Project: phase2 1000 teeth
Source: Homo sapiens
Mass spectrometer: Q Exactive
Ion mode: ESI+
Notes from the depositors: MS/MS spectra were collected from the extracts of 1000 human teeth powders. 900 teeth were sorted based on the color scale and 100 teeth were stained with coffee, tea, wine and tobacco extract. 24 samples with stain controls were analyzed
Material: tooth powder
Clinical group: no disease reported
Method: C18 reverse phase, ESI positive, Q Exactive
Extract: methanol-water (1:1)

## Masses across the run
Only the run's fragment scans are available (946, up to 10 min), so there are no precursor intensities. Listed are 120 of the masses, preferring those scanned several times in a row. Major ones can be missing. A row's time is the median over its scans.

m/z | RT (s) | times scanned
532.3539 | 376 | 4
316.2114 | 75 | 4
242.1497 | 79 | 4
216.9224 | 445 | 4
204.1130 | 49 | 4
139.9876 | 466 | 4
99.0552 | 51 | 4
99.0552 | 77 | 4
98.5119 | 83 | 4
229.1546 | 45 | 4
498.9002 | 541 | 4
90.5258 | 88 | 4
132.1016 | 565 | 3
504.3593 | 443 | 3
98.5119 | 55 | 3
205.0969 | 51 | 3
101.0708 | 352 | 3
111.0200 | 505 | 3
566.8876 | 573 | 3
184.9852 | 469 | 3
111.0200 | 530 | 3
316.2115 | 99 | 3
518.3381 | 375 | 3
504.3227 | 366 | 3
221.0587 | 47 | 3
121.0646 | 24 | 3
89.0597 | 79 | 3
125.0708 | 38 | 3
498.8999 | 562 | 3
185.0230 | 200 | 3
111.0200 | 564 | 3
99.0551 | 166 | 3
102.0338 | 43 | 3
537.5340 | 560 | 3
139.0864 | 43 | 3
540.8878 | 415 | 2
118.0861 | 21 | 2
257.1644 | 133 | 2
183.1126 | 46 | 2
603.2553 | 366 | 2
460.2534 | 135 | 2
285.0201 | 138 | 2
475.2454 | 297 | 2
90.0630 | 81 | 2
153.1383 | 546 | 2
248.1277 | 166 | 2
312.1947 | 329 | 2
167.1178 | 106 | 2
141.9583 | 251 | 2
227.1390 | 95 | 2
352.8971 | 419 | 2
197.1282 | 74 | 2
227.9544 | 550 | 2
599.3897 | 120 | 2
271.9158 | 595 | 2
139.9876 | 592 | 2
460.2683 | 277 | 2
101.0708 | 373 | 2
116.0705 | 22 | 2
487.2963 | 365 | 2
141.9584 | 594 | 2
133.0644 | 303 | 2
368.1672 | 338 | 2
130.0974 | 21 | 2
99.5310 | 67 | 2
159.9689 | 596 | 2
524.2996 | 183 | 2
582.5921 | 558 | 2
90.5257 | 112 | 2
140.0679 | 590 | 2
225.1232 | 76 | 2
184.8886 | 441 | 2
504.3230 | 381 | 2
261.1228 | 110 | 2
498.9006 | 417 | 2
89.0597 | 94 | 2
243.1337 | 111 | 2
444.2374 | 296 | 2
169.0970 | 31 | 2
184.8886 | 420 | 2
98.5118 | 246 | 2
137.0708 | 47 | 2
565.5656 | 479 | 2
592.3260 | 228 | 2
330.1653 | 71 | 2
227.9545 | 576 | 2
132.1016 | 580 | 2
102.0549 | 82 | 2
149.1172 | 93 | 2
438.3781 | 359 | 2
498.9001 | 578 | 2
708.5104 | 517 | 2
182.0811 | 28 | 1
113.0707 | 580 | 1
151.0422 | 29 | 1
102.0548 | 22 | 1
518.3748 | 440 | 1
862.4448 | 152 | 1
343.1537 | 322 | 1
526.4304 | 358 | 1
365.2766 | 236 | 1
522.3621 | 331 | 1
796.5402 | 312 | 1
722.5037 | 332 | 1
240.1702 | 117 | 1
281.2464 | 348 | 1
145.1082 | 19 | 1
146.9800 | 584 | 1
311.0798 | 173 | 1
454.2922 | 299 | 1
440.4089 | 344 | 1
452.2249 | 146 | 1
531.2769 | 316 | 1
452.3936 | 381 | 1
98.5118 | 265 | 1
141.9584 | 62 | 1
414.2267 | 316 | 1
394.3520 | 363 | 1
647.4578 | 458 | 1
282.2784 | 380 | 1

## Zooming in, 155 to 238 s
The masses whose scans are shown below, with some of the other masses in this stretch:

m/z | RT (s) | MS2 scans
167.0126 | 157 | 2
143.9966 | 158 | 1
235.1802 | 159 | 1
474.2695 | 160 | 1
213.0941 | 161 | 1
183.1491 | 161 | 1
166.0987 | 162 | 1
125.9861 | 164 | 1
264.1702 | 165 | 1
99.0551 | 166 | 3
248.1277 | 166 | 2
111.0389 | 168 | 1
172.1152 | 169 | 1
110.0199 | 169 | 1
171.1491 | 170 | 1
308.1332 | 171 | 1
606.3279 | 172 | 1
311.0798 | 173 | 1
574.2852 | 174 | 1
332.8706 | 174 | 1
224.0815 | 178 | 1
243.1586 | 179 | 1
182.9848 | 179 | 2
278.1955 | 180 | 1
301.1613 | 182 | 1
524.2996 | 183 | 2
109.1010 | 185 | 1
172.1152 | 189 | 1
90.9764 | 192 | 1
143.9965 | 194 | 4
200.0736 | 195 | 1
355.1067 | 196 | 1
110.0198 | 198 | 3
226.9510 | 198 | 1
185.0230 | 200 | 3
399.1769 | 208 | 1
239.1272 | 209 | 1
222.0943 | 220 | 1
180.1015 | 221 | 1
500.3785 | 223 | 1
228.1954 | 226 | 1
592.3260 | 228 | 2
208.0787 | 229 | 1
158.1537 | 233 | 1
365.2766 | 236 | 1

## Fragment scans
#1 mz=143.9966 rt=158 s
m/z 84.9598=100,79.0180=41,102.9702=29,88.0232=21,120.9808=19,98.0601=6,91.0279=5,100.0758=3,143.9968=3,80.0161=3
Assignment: Reads as calcium adduct ion (CaC3H6NO3+).

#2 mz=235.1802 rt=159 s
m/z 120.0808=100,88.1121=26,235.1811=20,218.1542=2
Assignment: Likely formula C14H22N2O ([M+H]+, ion C14H23N2O+). Class: Carboxylic acids and derivatives.
Peaks: 235.1811 C14H23N2O+ precursor | 120.0808 C8H10N+ | 88.1121 C5H14N+

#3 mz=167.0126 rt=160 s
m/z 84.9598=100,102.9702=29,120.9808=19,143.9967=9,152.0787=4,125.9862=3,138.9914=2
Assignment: Likely inorganic or metal-containing ion.

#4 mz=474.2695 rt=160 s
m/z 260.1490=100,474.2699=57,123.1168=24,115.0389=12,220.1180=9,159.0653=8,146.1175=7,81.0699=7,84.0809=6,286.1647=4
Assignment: Likely formula C23H39NO9 ([M+H]+, ion C23H40NO9+). Class: Carboxylic acids and derivatives.
Ranked candidates for C23H39NO9 [M+H]+: COC(=O)CCC(=O)OCCOCCN1C(C)(C)CC(OC(=O)CCC(=O)OC)CC1(C)C (in silico): 0.22 | not listed: 0.78
Peaks: 474.2699 C23H40NO9+ precursor | 286.1647 C14H24NO5+ | 260.1490 C12H22NO5+ | 220.1180 C9H18NO5+ | 159.0653 C7H11O4+ | 146.1175 C7H16NO2+ | 123.1168 C9H15+ | 115.0389 C5H7O3+ | 84.0809 C5H10N+ | 81.0699 C6H9+

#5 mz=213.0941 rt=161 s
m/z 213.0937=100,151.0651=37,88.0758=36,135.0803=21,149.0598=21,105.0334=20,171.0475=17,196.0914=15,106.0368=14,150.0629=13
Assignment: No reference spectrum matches. No formula scored well. Neutral losses: C3H6 to 171.0475. Fragments with one fitting formula: 135.0803 C9H11O+, 88.0758 C4H10NO+.

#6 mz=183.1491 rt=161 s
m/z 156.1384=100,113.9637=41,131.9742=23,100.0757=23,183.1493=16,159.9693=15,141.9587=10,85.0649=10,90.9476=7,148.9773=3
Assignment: Likely formula C10H18N2O ([M+H]+, ion C10H19N2O+). A better scan would help confirm this.
Peaks: 183.1493 C10H19N2O+ precursor | 156.1384 C9H18NO+ | 100.0757 C5H10NO+ | 85.0649 C5H9O+

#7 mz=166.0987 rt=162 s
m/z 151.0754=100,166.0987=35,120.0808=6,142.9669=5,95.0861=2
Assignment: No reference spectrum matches. No formula scored well. Fragments with one fitting formula: 151.0754 C9H11O2+, 120.0808 C8H10N+.

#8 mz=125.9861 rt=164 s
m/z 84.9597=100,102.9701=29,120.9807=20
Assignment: Reads as calcium adduct ion (CaC3H4NO2+).

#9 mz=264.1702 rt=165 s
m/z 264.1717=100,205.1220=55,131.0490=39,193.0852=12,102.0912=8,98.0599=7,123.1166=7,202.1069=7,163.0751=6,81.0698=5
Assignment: Level 4: C14H22N3O2+.
Peaks: 264.1717 C14H22N3O2+ precursor | 205.1220 C13H17O2+ | 193.0852 C9H11N3O2+• | 163.0751 C10H11O2+ | 131.0490 C9H7O+ | 123.1166 C9H15+ | 102.0912 C5H12NO+ | 98.0599 C5H8NO+ | 81.0698 C6H9+

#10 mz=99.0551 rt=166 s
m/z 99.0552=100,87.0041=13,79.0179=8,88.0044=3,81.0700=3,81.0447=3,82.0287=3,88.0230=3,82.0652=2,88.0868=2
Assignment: Likely formula C4H6N2O ([M+H]+, ion C4H7N2O+).

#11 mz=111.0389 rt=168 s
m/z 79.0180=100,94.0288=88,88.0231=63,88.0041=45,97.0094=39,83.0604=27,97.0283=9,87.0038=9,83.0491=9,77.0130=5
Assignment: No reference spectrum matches. No formula scored well.

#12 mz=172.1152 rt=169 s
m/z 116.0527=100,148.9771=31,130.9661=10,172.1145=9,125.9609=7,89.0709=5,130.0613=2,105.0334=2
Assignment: Likely formula C9H17NS ([M+H]+, ion C9H18NS+).
Ranked candidates for C9H17NS [M+H]+: CC1=NC(CC(C)C)SC1C: 0.07 | CCC(C)CCCCN=C=S (in silico): 0.03 | not listed: 0.90
Peaks: 172.1145 C9H18NS+ precursor | 116.0527 C5H10NS+

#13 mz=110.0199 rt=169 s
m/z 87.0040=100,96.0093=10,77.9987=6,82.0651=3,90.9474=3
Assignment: Likely inorganic or metal-containing ion.

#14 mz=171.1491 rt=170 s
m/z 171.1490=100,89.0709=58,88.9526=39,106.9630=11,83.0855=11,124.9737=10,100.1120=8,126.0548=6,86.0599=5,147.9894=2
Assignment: Likely formula C9H18N2O ([M+H]+, ion C9H19N2O+).
Ranked candidates for C9H18N2O [M+H]+: 2-amino-N-cyclohexylpropanamide, CC(N)C(=O)NC1CCCCC1: 0.14 | 1-Cyclohexyl-3-ethylurea, CCNC(=O)NC1CCCCC1: 0.06 | not listed: 0.80
Peaks: 171.1490 C9H19N2O+ precursor | 100.1120 C6H14N+ | 89.0709 C3H9N2O+ | 86.0599 C4H8NO+ | 83.0855 C6H11+

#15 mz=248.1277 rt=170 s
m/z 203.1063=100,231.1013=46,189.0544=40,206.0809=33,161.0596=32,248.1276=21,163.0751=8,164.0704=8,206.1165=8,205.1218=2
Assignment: Composition C14H18NO3+; not identified further.
Peaks: 248.1276 C14H18NO3+ precursor | 231.1013 C14H15O3+ | 206.1165 C12H16NO2+ | 206.0809 C11H12NO3+ | 203.1063 C13H15O2+ | 189.0544 C11H9O3+ | 164.0704 C9H10NO2+ | 163.0751 C10H11O2+ | 161.0596 C10H9O2+

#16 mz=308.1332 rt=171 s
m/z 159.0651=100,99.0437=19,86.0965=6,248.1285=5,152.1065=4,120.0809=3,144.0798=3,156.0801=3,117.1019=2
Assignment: Composition C12H22NO8+; not identified further.
Peaks: 159.0651 C7H11O4+ | 99.0437 C5H7O2+

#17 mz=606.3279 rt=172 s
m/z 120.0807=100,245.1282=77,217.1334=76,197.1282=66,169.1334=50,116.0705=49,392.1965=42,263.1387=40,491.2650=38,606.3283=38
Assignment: Likely formula C33H43N5O6 ([M+H]+, ion C33H44N5O6+). Class: Polypeptides.
Ranked candidates for C33H43N5O6 [M+H]+: CC(C)C(N)C(=O)N1CCCC1C(=O)NC(Cc1ccccc1)C(=O)NC(Cc1ccccc1)C(=O)N1CCCC1C(=O)O (in silico): 0.22 | not listed: 0.78
Peaks: 606.3283 C33H44N5O6+ precursor | 491.2650 C28H35N4O4+ | 392.1965 C23H26N3O3+ | 263.1387 C14H19N2O3+ | 245.1282 C14H17N2O2+ | 217.1334 C13H17N2O+ | 197.1282 C10H17N2O2+ | 169.1334 C9H17N2O+ | 120.0807 C8H10N+ | 116.0705 C5H10NO2+

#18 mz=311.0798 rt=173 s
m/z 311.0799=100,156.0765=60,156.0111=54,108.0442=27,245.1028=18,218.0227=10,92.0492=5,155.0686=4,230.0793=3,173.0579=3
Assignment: C12H14N4O4S, seen as [M+H]+. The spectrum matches Sulfadimethoxine, COc1cc(NS(=O)(=O)c2ccc(N)cc2)nc(OC)n1 (MSI level 2). Belongs to Benzenoids > Benzene and substituted derivatives.
Peaks: 311.0799 C12H15N4O4S+ precursor | 245.1028 C12H13N4O2+ | 218.0227 C6H8N3O4S+ (*S(=O)(=O)Nc1cc(OC)nc(OC)n1) | 156.0765 C6H10N3O2+ (*Nc1cc(OC)nc(OC)n1) | 156.0111 C6H6NO2S+ (*S(=O)(=O)c1ccc(N)cc1) | 108.0442 C6H6NO+ | 92.0492 C6H6N+ (*c1ccc(N)cc1)

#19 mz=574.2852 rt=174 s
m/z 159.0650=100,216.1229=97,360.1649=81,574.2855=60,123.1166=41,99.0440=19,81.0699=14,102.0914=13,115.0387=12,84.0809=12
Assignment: Best ion formula, uncertain: C27H44NO12+.
Peaks: 574.2855 C27H44NO12+ precursor | 360.1649 C16H26NO8+ | 216.1229 C10H18NO4+ | 159.0650 C7H11O4+ | 123.1166 C9H15+ | 115.0387 C5H7O3+ | 102.0914 C5H12NO+ | 99.0440 C5H7O2+ | 84.0809 C5H10N+ | 81.0699 C6H9+

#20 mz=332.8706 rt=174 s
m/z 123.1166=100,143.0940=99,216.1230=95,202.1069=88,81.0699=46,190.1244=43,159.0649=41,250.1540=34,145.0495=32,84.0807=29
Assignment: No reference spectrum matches. No formula scored well. Fragments with one fitting formula: 123.1166 C9H15+, 84.0807 C5H10N+, 81.0699 C6H9+.

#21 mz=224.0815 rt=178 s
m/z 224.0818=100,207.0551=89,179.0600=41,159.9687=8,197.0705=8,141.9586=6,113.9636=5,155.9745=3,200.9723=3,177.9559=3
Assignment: Likely phenazine-1-carboxamide, NC(=O)c1cccc2nc3ccccc3nc12 (C13H9N3O, [M+H]+). Class: Diazanaphthalenes.
Ranked candidates for C13H9N3O [M+H]+: phenazine-1-carboxamide, NC(=O)c1cccc2nc3ccccc3nc12: 0.86 | not listed: 0.14
Peaks: 224.0818 C13H10N3O+ precursor | 207.0551 C13H7N2O+ | 197.0705 C12H9N2O+ | 179.0600 C12H7N2+

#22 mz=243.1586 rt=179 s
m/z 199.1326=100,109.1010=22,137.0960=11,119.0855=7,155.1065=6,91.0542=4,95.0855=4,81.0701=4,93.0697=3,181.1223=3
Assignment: Composition C13H23O4+; not identified further.
Peaks: 199.1326 C11H19O3+ | 155.1065 C9H15O2+ | 137.0960 C9H13O+ | 119.0855 C9H11+ | 109.1010 C8H13+ | 91.0542 C7H7+

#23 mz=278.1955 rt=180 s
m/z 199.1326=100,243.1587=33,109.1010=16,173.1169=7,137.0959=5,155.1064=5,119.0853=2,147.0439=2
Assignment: Composition C13H28NO5+; not identified further. Class: Fatty Acyls.
Peaks: 243.1587 C13H23O4+ | 199.1326 C11H19O3+ | 173.1169 C9H17O3+ | 137.0959 C9H13O+ | 109.1010 C8H13+

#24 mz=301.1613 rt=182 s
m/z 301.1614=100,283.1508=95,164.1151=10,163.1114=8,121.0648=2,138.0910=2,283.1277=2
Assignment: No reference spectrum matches. Tentative formulas, best first: C13H26NaO6+ 0.18. Neutral losses: H2O to 283.1508. Fragments with one fitting formula: 163.1114 C11H15O+.

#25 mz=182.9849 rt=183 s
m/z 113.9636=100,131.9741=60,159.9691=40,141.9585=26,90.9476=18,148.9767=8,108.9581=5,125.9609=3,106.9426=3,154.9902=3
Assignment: Likely inorganic or metal-containing ion.

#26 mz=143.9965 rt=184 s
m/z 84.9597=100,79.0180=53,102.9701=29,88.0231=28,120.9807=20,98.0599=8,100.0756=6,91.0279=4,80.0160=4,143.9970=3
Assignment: Reads as calcium adduct ion (CaC3H6NO3+).

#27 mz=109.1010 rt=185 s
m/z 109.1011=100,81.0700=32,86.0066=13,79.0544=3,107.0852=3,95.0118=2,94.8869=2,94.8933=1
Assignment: Composition C8H13+; not identified further.
Ranked candidates for C8H14O [M+H-H2O]+: bicyclo[4.2.0]octan-1-ol, OC12CCCCC1CC2: 0.07 | 1-prop-1-enylcyclopentan-1-ol, CC=CC1(O)CCCC1: 0.03 | not listed: 0.90
Peaks: 109.1011 C8H13+ precursor | 81.0700 C6H9+ | 79.0544 C6H7+

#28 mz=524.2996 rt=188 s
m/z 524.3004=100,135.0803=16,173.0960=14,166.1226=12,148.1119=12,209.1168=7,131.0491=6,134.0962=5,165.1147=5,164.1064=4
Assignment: Best ion formula, uncertain: C31H42NO6+.
Peaks: 524.3004 C31H42NO6+ precursor | 209.1168 C12H17O3+ | 173.0960 C12H13O+ | 166.1226 C10H16NO+ | 165.1147 C10H15NO+• | 164.1064 C10H14NO+ | 148.1119 C10H14N+ | 135.0803 C9H11O+ | 134.0962 C9H12N+ | 131.0491 C9H7O+

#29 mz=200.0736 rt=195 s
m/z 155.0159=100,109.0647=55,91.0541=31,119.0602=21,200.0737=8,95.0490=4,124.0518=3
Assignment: Composition C9H14NO2S+; not identified further. Class: Benzene and substituted derivatives.
Peaks: 200.0737 C9H14NO2S+ precursor | 155.0159 C7H7O2S+ | 109.0647 C7H9O+ | 91.0541 C7H7+

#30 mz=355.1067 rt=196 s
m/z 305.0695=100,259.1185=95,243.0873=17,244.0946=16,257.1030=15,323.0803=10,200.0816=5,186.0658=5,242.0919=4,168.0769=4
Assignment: Likely formula C14H18N4O5S ([M+H]+, ion C14H19N4O5S+).
Peaks: 323.0803 C13H15N4O4S+ | 305.0695 C13H13N4O3S+ | 259.1185 C13H15N4O2+ | 257.1030 C13H13N4O2+ | 244.0946 C12H12N4O2+• | 243.0873 C12H11N4O2+ | 242.0919 C13H12N3O2+ | 200.0816 C11H10N3O+ | 186.0658 C10H8N3O+ | 168.0769 C7H10N3O2+

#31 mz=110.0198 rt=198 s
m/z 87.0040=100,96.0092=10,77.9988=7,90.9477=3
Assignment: Likely inorganic or metal-containing ion.

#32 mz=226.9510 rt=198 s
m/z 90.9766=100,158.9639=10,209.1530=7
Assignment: Likely salt cluster ion.

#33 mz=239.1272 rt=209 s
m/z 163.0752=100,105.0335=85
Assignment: Likely formula C13H18O4 ([M+H]+, ion C13H19O4+). Class: Benzene and substituted derivatives.
Peaks: 163.0752 C10H11O2+ | 105.0335 C7H5O+

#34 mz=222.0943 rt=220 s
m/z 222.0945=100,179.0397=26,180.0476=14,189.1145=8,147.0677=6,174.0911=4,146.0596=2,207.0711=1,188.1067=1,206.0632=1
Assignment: Likely formula C12H15NOS ([M+H]+, ion C12H16NOS+).
Peaks: 222.0945 C12H16NOS+ precursor | 189.1145 C12H15NO+• | 180.0476 C9H10NOS+ | 179.0397 C9H9NOS+• | 174.0911 C11H12NO+ | 147.0677 C9H9NO+• | 146.0596 C9H8NO+

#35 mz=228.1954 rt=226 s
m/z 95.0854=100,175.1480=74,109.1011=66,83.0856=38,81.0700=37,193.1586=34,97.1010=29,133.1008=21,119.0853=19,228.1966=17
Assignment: Composition C13H26NO2+; not identified further. Class: Fatty Acyls.
Peaks: 228.1966 C13H26NO2+ precursor | 193.1586 C13H21O+ | 175.1480 C13H19+ | 133.1008 C10H13+ | 119.0853 C9H11+ | 109.1011 C8H13+ | 97.1010 C7H13+ | 95.0854 C7H11+ | 83.0856 C6H11+ | 81.0700 C6H9+

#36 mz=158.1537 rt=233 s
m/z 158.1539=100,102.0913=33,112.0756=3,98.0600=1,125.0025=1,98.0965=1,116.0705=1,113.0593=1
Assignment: Likely formula C9H19NO ([M+H]+, ion C9H20NO+).
Peaks: 158.1539 C9H20NO+ precursor | 102.0913 C5H12NO+

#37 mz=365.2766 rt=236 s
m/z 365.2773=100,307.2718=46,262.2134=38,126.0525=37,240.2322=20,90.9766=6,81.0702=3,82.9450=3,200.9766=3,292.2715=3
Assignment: [M+Na]+ of C19H38N2O3: Lauramidopropyl betaine, CCCCCCCCCCCC(=O)NCCC[N+](C)(C)CC(=O)[O-], or an isomer much like it. Class: Carboxylic acids and derivatives.
Peaks: 365.2773 C19H38N2NaO3+ precursor | 307.2718 C17H36N2NaO+ | 262.2134 C15H29NNaO+ | 240.2322 C15H30NO+ | 126.0525 C4H9NNaO2+ | 81.0702 C6H9+

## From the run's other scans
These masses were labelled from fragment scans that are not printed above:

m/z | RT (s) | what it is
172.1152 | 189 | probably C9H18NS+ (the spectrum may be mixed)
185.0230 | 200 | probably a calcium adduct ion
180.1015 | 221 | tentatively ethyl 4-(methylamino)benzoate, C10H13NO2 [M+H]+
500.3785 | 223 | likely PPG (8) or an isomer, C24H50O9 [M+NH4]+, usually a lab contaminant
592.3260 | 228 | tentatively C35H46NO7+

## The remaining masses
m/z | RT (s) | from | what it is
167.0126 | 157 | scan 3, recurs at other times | probably an inorganic or metal-containing ion (perhaps background, or a peak's tail)
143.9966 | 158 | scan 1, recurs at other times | probably a calcium adduct ion (perhaps background, or a peak's tail)
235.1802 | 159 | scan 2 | probably C14H22N2O [M+H]+
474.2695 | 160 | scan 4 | probably C23H39NO9 [M+H]+
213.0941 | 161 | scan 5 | not assigned
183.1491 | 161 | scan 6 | probably C10H18N2O [M+H]+
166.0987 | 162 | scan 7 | not assigned
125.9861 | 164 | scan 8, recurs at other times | probably a calcium adduct ion (perhaps background, or a peak's tail)
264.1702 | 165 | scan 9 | C14H22N3O2+
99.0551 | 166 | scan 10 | probably C4H6N2O [M+H]+
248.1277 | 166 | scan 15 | C14H18NO3+
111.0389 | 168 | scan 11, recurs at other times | not assigned (perhaps background, or a peak's tail)
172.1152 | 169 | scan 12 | probably C9H17NS [M+H]+
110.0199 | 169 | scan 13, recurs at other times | probably an inorganic or metal-containing ion (perhaps background, or a peak's tail)
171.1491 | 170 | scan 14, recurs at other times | probably C9H18N2O [M+H]+ (perhaps background, or a peak's tail)
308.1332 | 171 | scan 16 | C12H22NO8+
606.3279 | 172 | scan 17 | probably C33H43N5O6 [M+H]+
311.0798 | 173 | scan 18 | putatively Sulfadimethoxine, C12H14N4O4S [M+H]+, often an added standard
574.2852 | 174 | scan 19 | tentatively C27H44NO12+
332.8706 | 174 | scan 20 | not assigned
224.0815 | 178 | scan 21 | likely phenazine-1-carboxamide, C13H9N3O [M+H]+
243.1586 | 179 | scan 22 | C13H23O4+
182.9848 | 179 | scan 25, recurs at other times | probably an inorganic or metal-containing ion (perhaps background, or a peak's tail)
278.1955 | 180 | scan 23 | C13H28NO5+
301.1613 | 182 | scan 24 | not assigned
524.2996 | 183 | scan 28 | tentatively C31H42NO6+
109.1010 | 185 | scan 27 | C8H13+
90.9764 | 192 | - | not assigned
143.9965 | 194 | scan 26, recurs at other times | probably a calcium adduct ion (perhaps background, or a peak's tail)
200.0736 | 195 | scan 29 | C9H14NO2S+
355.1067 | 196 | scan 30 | probably C14H18N4O5S [M+H]+
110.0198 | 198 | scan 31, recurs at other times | probably an inorganic or metal-containing ion (perhaps background, or a peak's tail)
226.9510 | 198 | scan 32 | probably a salt cluster ion
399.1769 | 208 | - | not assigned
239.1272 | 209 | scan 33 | probably C13H18O4 [M+H]+
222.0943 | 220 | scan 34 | probably C12H15NOS [M+H]+
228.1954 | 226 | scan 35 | C13H26NO2+
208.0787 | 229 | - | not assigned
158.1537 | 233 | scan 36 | probably C9H19NO [M+H]+
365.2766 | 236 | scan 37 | Lauramidopropyl betaine or an isomer, C19H38N2O3 [M+Na]+, usually a lab contaminant